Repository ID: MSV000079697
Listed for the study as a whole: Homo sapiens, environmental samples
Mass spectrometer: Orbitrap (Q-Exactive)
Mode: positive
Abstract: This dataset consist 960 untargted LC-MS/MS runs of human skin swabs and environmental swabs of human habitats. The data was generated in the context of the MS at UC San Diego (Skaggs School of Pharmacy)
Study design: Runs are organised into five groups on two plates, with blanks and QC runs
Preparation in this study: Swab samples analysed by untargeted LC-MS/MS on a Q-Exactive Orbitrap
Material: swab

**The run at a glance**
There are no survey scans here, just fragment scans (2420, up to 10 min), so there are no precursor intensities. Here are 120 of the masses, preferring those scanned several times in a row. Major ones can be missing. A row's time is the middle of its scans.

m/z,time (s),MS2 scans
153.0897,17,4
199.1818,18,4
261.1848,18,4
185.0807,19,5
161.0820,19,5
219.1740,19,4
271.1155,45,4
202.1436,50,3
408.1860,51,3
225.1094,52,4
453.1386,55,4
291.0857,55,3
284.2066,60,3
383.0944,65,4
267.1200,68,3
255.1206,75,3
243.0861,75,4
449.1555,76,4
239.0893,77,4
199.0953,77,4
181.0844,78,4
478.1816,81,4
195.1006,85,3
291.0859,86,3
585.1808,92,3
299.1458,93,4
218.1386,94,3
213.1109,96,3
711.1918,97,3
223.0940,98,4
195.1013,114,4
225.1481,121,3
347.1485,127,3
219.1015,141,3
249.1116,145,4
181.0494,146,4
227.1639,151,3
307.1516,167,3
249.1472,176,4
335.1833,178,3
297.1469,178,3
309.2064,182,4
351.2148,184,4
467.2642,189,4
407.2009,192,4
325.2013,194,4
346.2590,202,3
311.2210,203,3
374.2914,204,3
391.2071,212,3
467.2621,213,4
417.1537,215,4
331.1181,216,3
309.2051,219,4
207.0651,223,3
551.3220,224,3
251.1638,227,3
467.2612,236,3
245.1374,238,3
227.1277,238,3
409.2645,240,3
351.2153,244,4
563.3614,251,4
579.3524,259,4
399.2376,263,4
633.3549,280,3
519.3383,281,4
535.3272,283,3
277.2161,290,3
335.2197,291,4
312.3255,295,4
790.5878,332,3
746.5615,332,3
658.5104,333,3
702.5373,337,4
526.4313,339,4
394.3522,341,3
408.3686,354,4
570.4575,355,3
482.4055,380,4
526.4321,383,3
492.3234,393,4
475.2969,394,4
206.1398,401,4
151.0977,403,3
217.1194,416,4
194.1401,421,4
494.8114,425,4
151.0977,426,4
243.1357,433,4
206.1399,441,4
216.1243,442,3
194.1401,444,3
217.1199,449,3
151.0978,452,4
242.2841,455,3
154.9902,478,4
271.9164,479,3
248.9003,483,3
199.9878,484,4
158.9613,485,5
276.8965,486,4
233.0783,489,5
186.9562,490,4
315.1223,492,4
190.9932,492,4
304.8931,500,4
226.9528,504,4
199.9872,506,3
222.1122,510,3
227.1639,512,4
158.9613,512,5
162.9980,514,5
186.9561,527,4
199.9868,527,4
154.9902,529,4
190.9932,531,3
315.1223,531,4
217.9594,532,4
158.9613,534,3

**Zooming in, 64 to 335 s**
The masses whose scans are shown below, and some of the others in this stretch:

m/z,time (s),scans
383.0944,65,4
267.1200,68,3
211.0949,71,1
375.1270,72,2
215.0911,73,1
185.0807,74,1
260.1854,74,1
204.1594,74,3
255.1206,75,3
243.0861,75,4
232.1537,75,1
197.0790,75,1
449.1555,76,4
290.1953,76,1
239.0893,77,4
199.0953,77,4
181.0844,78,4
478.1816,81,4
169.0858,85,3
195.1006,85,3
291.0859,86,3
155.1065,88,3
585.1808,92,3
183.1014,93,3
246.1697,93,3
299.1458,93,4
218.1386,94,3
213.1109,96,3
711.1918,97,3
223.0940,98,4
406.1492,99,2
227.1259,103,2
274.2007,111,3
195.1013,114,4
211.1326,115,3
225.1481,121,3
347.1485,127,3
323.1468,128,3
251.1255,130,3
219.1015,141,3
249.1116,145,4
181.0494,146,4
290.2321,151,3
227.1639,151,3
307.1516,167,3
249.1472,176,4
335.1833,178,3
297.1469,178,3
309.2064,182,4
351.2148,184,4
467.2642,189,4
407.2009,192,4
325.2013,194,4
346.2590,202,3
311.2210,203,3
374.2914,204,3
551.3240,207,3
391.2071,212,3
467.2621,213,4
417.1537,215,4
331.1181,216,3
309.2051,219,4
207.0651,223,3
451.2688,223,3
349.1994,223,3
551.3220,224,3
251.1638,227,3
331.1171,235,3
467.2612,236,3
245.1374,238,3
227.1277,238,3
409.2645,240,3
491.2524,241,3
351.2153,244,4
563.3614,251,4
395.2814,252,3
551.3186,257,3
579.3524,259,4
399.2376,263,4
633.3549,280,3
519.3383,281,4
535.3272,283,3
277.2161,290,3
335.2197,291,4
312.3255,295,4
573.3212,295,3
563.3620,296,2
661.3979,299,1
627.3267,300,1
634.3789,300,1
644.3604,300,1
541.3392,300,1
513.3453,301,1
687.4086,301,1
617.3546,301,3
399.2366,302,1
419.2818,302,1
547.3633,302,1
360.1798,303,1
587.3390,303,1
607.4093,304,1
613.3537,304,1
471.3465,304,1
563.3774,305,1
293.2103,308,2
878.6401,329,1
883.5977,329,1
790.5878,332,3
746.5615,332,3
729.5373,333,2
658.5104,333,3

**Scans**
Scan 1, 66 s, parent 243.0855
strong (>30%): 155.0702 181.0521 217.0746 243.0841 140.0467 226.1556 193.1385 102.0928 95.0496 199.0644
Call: Low-mass fragments fit 155.0702 C8H11O3+, 95.0496 C6H7O+.

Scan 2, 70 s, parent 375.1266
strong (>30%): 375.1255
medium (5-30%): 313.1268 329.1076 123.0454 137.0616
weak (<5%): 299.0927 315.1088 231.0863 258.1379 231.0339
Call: Ion formula C14H24NaO10+; adduct and structure open. A better scan would help confirm this.

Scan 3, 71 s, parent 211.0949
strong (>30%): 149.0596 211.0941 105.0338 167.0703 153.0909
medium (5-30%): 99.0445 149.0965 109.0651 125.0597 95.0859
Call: Best ion formula, uncertain: C9H16NaO4+. The call may need more than this one scan.
Annotated peaks:
211.0941 C9H16NaO4+ (precursor)
153.0909 C9H13O2+
125.0597 C7H9O2+
109.0651 C7H9O+
105.0338 C7H5O+
99.0445 C5H7O2+
95.0859 C7H11+

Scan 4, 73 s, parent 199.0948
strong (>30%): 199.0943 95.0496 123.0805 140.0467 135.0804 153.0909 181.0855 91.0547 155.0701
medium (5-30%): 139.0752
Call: Losses from the precursor: H2O to 181.0855. Low-mass fragments fit 155.0701 C8H11O3+.

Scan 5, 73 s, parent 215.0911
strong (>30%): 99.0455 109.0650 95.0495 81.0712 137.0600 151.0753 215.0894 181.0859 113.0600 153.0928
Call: Losses from the precursor: CH2O2 + H2O to 151.0753. Low-mass fragments fit 137.0600 C8H9O2+, 113.0600 C6H9O2+, 109.0650 C7H9O+, 95.0495 C6H7O+.

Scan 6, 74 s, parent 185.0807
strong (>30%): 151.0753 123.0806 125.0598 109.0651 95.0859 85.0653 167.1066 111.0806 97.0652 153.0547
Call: Ion C9H13O4+, likely [M+H]+ of C9H12O4; structure open.
Annotated peaks:
153.0547 C8H9O3+ loss of CH4O
125.0598 C7H9O2+ loss of C2H4O2
111.0806 C7H11O+ loss of C2H2O3
109.0651 C7H9O+ loss of C2H4O3
97.0652 C6H9O+ loss of C3H4O3
95.0859 C7H11+ loss of C2H2O4
85.0653 C5H9O+

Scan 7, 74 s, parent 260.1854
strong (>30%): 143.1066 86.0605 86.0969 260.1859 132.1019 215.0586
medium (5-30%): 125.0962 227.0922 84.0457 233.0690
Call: Best ion formula, uncertain: C13H26NO4+.
Annotated peaks:
260.1859 C13H26NO4+ (precursor)
143.1066 C8H15O2+
132.1019 C6H14NO2+
86.0969 C5H12N+
86.0605 C4H8NO+

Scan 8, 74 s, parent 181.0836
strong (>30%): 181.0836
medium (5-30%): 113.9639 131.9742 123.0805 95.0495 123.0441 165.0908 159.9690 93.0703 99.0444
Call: Best ion formula, uncertain: C8H14NaO3+. The call may need more than this one scan.

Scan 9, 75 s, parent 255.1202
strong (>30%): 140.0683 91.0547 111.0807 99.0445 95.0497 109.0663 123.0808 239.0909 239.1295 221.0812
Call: Low-mass fragments fit 111.0807 C7H11O+, 99.0445 C5H7O2+, 91.0547 C7H7+.

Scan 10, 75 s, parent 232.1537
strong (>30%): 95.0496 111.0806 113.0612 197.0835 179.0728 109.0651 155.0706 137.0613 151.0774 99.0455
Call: Ion C11H22NO4+, likely [M+NH4]+ of C11H18O4; structure open.

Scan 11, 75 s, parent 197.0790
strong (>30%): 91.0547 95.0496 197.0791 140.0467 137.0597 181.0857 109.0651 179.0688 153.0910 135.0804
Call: Best ion formula, uncertain: C8H14NaO4+.
Annotated peaks:
197.0791 C8H14NaO4+ (precursor)
179.0688 C8H12NaO3+ loss of H2O
137.0597 C8H9O2+
109.0651 C7H9O+
95.0496 C6H7O+
91.0547 C7H7+

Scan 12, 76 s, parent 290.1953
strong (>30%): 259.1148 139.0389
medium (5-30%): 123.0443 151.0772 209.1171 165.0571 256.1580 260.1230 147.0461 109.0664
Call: Best ion formula, uncertain: C14H28NO5+. A better scan would help confirm this. Some main peaks are unassigned, so the spectrum may be mixed.

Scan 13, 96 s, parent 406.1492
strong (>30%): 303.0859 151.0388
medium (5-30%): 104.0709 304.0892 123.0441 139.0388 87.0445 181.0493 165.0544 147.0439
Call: Ion C20H24NO8+, likely [M+H]+ of C20H23NO8; structure open.
Annotated peaks:
303.0859 C16H15O6+
181.0493 C9H9O4+
165.0544 C9H9O3+
151.0388 C8H7O3+
147.0439 C9H7O2+
139.0388 C7H7O3+
123.0441 C7H7O2+
104.0709 C4H10NO2+
87.0445 C4H7O2+
Chance of each structure for C20H23NO8 [M+H]+:
O=C(O)CCCNCc1c(O)cc(O)c2c1OC(c1ccc(O)c(O)c1)C(O)C2 (in silico) (0.20)
other (0.80)

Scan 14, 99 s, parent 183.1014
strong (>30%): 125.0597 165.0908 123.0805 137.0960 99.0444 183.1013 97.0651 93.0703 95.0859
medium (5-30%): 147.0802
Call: Ion formula C10H15O3+; adduct and structure open.
Annotated peaks:
183.1013 C10H15O3+ (precursor)
165.0908 C10H13O2+ loss of H2O
147.0802 C10H11O+ loss of 2 H2O
137.0960 C9H13O+ loss of CH2O2
125.0597 C7H9O2+ loss of C3H6O
99.0444 C5H7O2+ loss of C5H8O
97.0651 C6H9O+ loss of C4H6O2
95.0859 C7H11+ loss of C3H4O3
93.0703 C7H9+ loss of C3H6O3

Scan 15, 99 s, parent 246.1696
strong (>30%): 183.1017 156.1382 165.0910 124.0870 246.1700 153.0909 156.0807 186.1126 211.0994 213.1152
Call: Ion formula C12H24NO4+; adduct and structure open.
Annotated peaks:
246.1700 C12H24NO4+ (precursor)
186.1126 C9H16NO3+ loss of C3H8O
183.1017 C10H15O3+
165.0910 C10H13O2+
156.1382 C9H18NO+ loss of C3H6O3
153.0909 C9H13O2+

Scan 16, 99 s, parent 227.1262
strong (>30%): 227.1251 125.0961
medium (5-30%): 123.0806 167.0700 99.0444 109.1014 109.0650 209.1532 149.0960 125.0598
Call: Ion formula C10H20NaO4+; adduct and structure open. Possibly formed in the source.
Annotated peaks:
227.1251 C10H20NaO4+ (precursor)
125.0598 C7H9O2+
109.1014 C8H13+
109.0650 C7H9O+
99.0444 C5H7O2+

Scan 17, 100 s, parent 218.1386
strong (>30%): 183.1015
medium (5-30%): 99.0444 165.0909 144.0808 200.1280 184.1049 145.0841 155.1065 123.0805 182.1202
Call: Ion formula C10H20NO4+; adduct and structure open.
Annotated peaks:
200.1280 C10H18NO3+ loss of H2O
183.1015 C10H15O3+ loss of H2O + NH3
165.0909 C10H13O2+ loss of 2 H2O + NH3
155.1065 C9H15O2+ loss of CH5NO2
99.0444 C5H7O2+

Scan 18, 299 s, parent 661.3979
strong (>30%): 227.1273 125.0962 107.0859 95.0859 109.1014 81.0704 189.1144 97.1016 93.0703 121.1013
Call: Low-mass fragments fit 109.1014 C8H13+, 107.0859 C8H11+, 97.1016 C7H13+, 95.0859 C7H11+, 93.0703 C7H9+, 81.0704 C6H9+.

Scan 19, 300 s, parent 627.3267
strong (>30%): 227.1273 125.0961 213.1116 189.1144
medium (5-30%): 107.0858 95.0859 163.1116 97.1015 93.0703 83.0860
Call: Candidate ion formulas, none certain: C34H47N2O9+, score 0.23. Low-mass fragments fit 163.1116 C11H15O+, 107.0858 C8H11+, 97.1015 C7H13+, 95.0859 C7H11+, 93.0703 C7H9+, 83.0860 C6H11+.

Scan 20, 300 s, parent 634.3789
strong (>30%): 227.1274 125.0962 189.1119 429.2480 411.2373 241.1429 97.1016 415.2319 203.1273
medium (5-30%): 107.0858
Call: Best ion formula, uncertain: C31H56NO12+.
Annotated peaks:
429.2480 C22H37O8+
415.2319 C21H35O8+
411.2373 C22H35O7+
241.1429 C13H21O4+
227.1274 C12H19O4+
203.1273 C10H19O4+
189.1119 C9H17O4+
107.0858 C8H11+
97.1016 C7H13+

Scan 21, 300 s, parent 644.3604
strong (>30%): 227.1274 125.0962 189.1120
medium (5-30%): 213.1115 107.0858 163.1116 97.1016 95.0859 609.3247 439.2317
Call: Best ion formula, uncertain: C30H55NNaO12+. Another ion of the same compound would help confirm this.
Annotated peaks:
439.2317 C21H36NaO8+
227.1274 C12H19O4+
213.1115 C11H17O4+
189.1120 C9H17O4+
163.1116 C11H15O+
107.0858 C8H11+
97.1016 C7H13+
95.0859 C7H11+

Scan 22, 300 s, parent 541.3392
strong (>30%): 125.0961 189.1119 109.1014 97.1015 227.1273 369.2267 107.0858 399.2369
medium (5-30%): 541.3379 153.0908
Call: Low-mass fragments fit 109.1014 C8H13+, 107.0858 C8H11+, 97.1015 C7H13+.

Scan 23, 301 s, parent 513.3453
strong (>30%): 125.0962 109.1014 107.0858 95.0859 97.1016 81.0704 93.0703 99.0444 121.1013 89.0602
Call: Low-mass fragments fit 109.1014 C8H13+, 107.0858 C8H11+, 99.0444 C5H7O2+, 97.1016 C7H13+, 95.0859 C7H11+, 93.0703 C7H9+, 89.0602 C4H9O2+, 81.0704 C6H9+.

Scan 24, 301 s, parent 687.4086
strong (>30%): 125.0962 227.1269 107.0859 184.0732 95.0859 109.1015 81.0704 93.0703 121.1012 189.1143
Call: Low-mass fragments fit 109.1015 C8H13+, 107.0859 C8H11+, 95.0859 C7H11+, 93.0703 C7H9+, 81.0704 C6H9+.

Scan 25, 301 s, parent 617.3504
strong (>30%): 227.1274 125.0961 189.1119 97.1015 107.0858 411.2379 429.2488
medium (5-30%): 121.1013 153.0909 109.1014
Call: Best ion formula, uncertain: C31H53O12+.
Annotated peaks:
429.2488 C22H37O8+
411.2379 C22H35O7+
227.1274 C12H19O4+
189.1119 C9H17O4+
153.0909 C9H13O2+
109.1014 C8H13+
107.0858 C8H11+
97.1015 C7H13+

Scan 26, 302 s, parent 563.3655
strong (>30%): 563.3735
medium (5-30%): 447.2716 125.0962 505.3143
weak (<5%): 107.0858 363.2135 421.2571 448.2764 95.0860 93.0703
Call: Low-mass fragments fit 107.0858 C8H11+, 95.0860 C7H11+, 93.0703 C7H9+.

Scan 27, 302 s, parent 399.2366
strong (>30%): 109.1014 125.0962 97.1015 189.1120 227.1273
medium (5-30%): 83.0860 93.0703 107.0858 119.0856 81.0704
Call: Candidate ion formulas, none certain: C21H35O7+, score 0.76. If right, neutral C21H34O7, [M+H]+. Assuming C21H35O7+: fragment formulas: 227.1273 C12H19O4+, 189.1120 C9H17O4+, 119.0856 C9H11+, 109.1014 C8H13+, 107.0858 C8H11+, 97.1015 C7H13+, 93.0703 C7H9+, 83.0860 C6H11+, 81.0704 C6H9+.

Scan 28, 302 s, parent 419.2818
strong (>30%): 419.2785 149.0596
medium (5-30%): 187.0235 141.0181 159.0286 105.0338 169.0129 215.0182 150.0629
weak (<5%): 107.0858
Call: Candidate ion formulas, none certain: C22H43O5S+, score 0.58. If right, neutral C22H42O5S, [M+H]+. Assuming C22H43O5S+: assigned ions: 159.0286 C6H7O5+, 149.0596 C9H9O2+, 141.0181 C6H5O4+, 107.0858 C8H11+, 105.0338 C7H5O+.

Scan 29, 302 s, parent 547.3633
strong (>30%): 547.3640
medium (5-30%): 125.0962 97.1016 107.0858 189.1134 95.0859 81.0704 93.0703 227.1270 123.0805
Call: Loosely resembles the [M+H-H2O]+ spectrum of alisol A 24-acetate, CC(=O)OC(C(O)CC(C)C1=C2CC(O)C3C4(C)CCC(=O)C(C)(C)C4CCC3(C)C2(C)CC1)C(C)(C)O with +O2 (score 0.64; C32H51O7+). Candidate ion formulas, none certain: C32H51O7+, score 0.80. Assuming C32H51O7+: assigned product ions: 227.1270 C12H19O4+, 107.0858 C8H11+, 97.1016 C7H13+, 95.0859 C7H11+, 93.0703 C7H9+, 81.0704 C6H9+.

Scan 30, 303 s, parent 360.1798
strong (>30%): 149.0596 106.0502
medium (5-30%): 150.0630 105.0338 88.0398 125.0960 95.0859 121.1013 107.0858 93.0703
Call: Best ion formula, uncertain: C20H26NO5+. A better scan would help confirm this.
Annotated peaks:
149.0596 C9H9O2+
107.0858 C8H11+
105.0338 C7H5O+
95.0859 C7H11+
93.0703 C7H9+

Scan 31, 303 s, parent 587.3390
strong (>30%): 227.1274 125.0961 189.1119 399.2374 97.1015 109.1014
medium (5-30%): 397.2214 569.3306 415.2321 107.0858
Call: Best ion formula, uncertain: C30H51O11+.
Annotated peaks:
569.3306 C30H49O10+ loss of H2O
415.2321 C21H35O8+
399.2374 C21H35O7+
397.2214 C21H33O7+
227.1274 C12H19O4+
189.1119 C9H17O4+
109.1014 C8H13+
107.0858 C8H11+
97.1015 C7H13+

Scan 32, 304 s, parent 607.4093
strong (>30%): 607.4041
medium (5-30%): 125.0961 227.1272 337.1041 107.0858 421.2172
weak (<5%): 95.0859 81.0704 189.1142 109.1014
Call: Low-mass fragments fit 109.1014 C8H13+, 107.0858 C8H11+, 95.0859 C7H11+, 81.0704 C6H9+.

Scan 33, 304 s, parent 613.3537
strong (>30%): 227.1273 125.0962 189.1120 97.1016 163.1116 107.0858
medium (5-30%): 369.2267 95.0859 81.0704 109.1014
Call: Candidate ion formulas, none certain: C27H53N2O13+, score 0.44; C39H49O6+, score 0.39. Low-mass fragments fit 163.1116 C11H15O+, 109.1014 C8H13+, 107.0858 C8H11+, 97.1016 C7H13+, 95.0859 C7H11+, 81.0704 C6H9+.

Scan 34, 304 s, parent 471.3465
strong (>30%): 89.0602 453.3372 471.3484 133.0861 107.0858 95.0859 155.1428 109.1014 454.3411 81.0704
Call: Ion C30H47O4+, likely [M+H]+ of C30H46O4; structure open.
Annotated peaks:
471.3484 C30H47O4+ (precursor)
453.3372 C30H45O3+ loss of H2O
155.1428 C10H19O+
109.1014 C8H13+
107.0858 C8H11+
95.0859 C7H11+
81.0704 C6H9+

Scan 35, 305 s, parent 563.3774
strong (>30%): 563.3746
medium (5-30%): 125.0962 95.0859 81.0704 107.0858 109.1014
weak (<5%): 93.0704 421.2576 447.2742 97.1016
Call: Best ion formula, uncertain: C27H56NaO10+. Another ion of the same compound would help confirm this.
Annotated peaks:
563.3746 C27H56NaO10+ (precursor)
109.1014 C8H13+
107.0858 C8H11+
97.1016 C7H13+
95.0859 C7H11+
93.0704 C7H9+
81.0704 C6H9+

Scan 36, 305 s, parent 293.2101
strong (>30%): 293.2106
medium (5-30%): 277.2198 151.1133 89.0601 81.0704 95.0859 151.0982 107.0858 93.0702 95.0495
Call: Best ion formula, uncertain: C18H29O3+.
Annotated peaks:
293.2106 C18H29O3+ (precursor)
107.0858 C8H11+
95.0859 C7H11+
95.0495 C6H7O+
93.0702 C7H9+
81.0704 C6H9+

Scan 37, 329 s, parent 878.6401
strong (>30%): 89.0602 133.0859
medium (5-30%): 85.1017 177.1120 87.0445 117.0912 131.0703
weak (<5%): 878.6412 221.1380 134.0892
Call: [M+NH4]+ of C43H88O16; a weak lead is CCCCCCCCCCCCCOCCOCCOCCOCCOCCOCCOCCOCCOCCOCCOCCOCCOCCOCCOCCO or something close to it.
Annotated peaks:
878.6412 C43H92NO16+ (precursor)
221.1380 C10H21O5+
177.1120 C8H17O4+
133.0859 C6H13O3+
131.0703 C6H11O3+
117.0912 C6H13O2+
89.0602 C4H9O2+
87.0445 C4H7O2+
85.1017 C6H13+
Chance of each structure for C43H88O16 [M+NH4]+:
CCCCCCCCCCCCCOCCOCCOCCOCCOCCOCCOCCOCCOCCOCCOCCOCCOCCOCCOCCO (0.14)
other (0.86)

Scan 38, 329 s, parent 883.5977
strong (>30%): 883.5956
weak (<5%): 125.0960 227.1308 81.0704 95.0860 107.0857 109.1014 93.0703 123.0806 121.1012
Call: Appears at about the same time as scan 37, and together they fit one molecule, C43H88O16, as [M+NH4]+ there and [M+Na]+ here. The ion is then C43H88NaO16+.
Annotated peaks:
883.5956 C43H88NaO16+ (precursor)
109.1014 C8H13+
107.0857 C8H11+
95.0860 C7H11+
93.0703 C7H9+
81.0704 C6H9+

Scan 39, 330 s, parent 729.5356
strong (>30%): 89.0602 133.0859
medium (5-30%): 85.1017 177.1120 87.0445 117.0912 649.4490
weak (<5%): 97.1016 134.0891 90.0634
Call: Ion C37H77O13+, likely [M+H]+ of C37H76O13; structure open. Class: Organooxygen compounds. A better scan would help confirm this.
Annotated peaks:
177.1120 C8H17O4+
133.0859 C6H13O3+
117.0912 C6H13O2+
97.1016 C7H13+
89.0602 C4H9O2+
87.0445 C4H7O2+
85.1017 C6H13+
Chance of each structure for C37H76O13 [M+H]+:
CCCCCCCCCCCCCOCCOCCOCCOCCOCCOCCOCCOCCOCCOCCOCCOCCO (0.15)
other (0.85)

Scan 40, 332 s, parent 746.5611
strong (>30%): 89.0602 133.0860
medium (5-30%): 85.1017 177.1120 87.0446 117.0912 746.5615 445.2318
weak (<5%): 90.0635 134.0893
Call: Appears at about the same time as scan 39, and the two masses fit one molecule, C37H76O13, as [M+H]+ there and [M+NH4]+ here. [M+NH4]+ of C37H76O13; a weak lead is CCCCCCCCCCCCCOCCOCCOCCOCCOCCOCCOCCOCCOCCOCCOCCOCCO or something close to it.
Annotated peaks:
746.5615 C37H80NO13+ (precursor)
177.1120 C8H17O4+
133.0860 C6H13O3+
117.0912 C6H13O2+
89.0602 C4H9O2+
87.0446 C4H7O2+
85.1017 C6H13+
Chance of each structure for C37H76O13 [M+NH4]+:
CCCCCCCCCCCCCOCCOCCOCCOCCOCCOCCOCCOCCOCCOCCOCCOCCO (0.37)
CC(C)CCCCCCCCCCOCCOCCOCCOCCOCCOCCOCCOCCOCCOCCOCCOCCO (0.04)
other (0.59)

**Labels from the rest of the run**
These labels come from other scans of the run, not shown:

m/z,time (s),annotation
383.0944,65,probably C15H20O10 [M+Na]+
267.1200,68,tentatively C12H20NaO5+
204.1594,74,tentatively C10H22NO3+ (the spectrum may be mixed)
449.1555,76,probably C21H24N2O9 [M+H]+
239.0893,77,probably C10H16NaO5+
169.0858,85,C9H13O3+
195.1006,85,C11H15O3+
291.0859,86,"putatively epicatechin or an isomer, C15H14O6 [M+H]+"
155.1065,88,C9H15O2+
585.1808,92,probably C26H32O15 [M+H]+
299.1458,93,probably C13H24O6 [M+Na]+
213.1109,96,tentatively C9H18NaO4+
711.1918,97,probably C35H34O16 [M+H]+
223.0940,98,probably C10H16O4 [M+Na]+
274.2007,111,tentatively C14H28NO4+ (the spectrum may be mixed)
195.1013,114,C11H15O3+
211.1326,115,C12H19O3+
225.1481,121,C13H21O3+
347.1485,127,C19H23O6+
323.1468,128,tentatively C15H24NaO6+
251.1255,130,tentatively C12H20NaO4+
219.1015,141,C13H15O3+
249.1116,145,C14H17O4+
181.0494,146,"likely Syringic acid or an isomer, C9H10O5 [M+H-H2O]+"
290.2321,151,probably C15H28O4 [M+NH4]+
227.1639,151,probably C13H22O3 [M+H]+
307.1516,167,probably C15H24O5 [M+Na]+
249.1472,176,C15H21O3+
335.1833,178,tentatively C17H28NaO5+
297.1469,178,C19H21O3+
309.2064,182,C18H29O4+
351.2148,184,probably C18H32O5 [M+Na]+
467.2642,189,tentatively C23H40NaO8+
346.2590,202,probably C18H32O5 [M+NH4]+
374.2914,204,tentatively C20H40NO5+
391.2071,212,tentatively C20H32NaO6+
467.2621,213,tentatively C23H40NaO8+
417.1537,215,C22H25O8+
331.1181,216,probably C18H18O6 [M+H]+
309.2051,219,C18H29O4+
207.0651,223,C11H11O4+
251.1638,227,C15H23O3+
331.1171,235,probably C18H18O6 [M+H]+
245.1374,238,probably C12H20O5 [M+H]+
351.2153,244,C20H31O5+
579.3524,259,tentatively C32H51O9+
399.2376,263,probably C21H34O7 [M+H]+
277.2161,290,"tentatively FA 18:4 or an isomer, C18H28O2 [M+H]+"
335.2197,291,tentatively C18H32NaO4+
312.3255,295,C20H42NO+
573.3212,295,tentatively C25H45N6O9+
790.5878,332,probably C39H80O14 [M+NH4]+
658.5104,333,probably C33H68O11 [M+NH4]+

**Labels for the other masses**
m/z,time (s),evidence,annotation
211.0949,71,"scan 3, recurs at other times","tentatively C9H16NaO4+ (perhaps background, or a peak's tail)"
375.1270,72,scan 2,probably C14H24NaO10+
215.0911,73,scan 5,unassigned
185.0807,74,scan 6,probably C9H12O4 [M+H]+
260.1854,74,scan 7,tentatively C13H26NO4+
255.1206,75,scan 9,unassigned
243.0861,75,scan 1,unassigned
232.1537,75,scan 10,probably C11H18O4 [M+NH4]+
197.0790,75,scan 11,tentatively C8H14NaO4+
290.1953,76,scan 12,tentatively C14H28NO5+ (the spectrum may be mixed)
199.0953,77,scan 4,unassigned
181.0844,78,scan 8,tentatively C8H14NaO3+
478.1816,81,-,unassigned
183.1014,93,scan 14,C10H15O3+
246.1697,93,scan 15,C12H24NO4+
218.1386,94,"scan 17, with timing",probably [M+NH4]+ of the molecule that gives 223.0940 (C10H16O4)
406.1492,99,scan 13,probably C20H23NO8 [M+H]+
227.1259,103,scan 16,probably C10H20NaO4+
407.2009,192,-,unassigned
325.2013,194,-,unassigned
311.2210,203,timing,probably [M+H-H2O]+ of the molecule that gives 346.2590 (C18H32O5)
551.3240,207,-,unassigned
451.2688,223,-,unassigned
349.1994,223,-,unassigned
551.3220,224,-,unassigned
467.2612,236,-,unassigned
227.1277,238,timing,probably [M+H-H2O]+ of the molecule that gives 245.1374 (C12H20O5)
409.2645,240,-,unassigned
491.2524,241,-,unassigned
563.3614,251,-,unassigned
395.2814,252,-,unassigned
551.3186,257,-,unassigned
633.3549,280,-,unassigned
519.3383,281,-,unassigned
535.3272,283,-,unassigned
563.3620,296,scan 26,unassigned
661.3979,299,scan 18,unassigned
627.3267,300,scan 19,unassigned
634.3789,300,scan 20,tentatively C31H56NO12+
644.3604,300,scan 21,tentatively C30H55NNaO12+
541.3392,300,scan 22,unassigned
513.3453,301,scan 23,unassigned
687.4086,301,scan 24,unassigned
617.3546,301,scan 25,tentatively C31H53O12+
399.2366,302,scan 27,unassigned
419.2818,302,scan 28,unassigned
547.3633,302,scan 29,unassigned
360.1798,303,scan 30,tentatively C20H26NO5+
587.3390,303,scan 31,tentatively C30H51O11+
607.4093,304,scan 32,unassigned
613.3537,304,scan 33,unassigned
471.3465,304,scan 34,probably C30H46O4 [M+H]+
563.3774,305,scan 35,tentatively C27H56NaO10+
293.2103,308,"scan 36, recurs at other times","tentatively C18H29O3+ (perhaps background, or a peak's tail)"
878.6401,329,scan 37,"tentatively CCCCCCCCCCCCCOCCOCCOCCOCCOCCOCCOCCOCCOCCOCCOCCOCCOCCOCCOCCO or an isomer, C43H88O16 [M+NH4]+, usually a lab contaminant"
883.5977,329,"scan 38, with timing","probably [M+Na]+ of the molecule that gives 878.6401 (C43H88O16), usually a lab contaminant"
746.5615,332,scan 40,"tentatively CCCCCCCCCCCCCOCCOCCOCCOCCOCCOCCOCCOCCOCCOCCOCCOCCO or an isomer, C37H76O13 [M+NH4]+, usually a lab contaminant"
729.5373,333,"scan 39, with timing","probably [M+H]+ of the molecule that gives 746.5615 (C37H76O13), usually a lab contaminant"

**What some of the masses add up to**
- At 98 s, 2 masses probably come from one molecule, C10H16O4: 223.0940 [M+Na]+ and 218.1386 [M+NH4]+.
- At 202 s, 2 masses probably come from one molecule, C18H32O5: 346.2590 [M+NH4]+ and 311.2210 [M+H-H2O]+.
- At 238 s, 2 masses probably come from one molecule, C12H20O5: 245.1374 [M+H]+ and 227.1277 [M+H-H2O]+.
- At 329 s, 2 masses probably come from one molecule, tentatively CCCCCCCCCCCCCOCCOCCOCCOCCOCCOCCOCCOCCOCCOCCOCCOCCOCCOCCOCCO or an isomer (C43H88O16), usually a lab contaminant: 878.6401 [M+NH4]+ and 883.5977 [M+Na]+.
- At 332 s, 2 masses probably come from one molecule, tentatively CCCCCCCCCCCCCOCCOCCOCCOCCOCCOCCOCCOCCOCCOCCOCCOCCO or an isomer (C37H76O13), usually a lab contaminant: 746.5615 [M+NH4]+ and 729.5373 [M+H]+.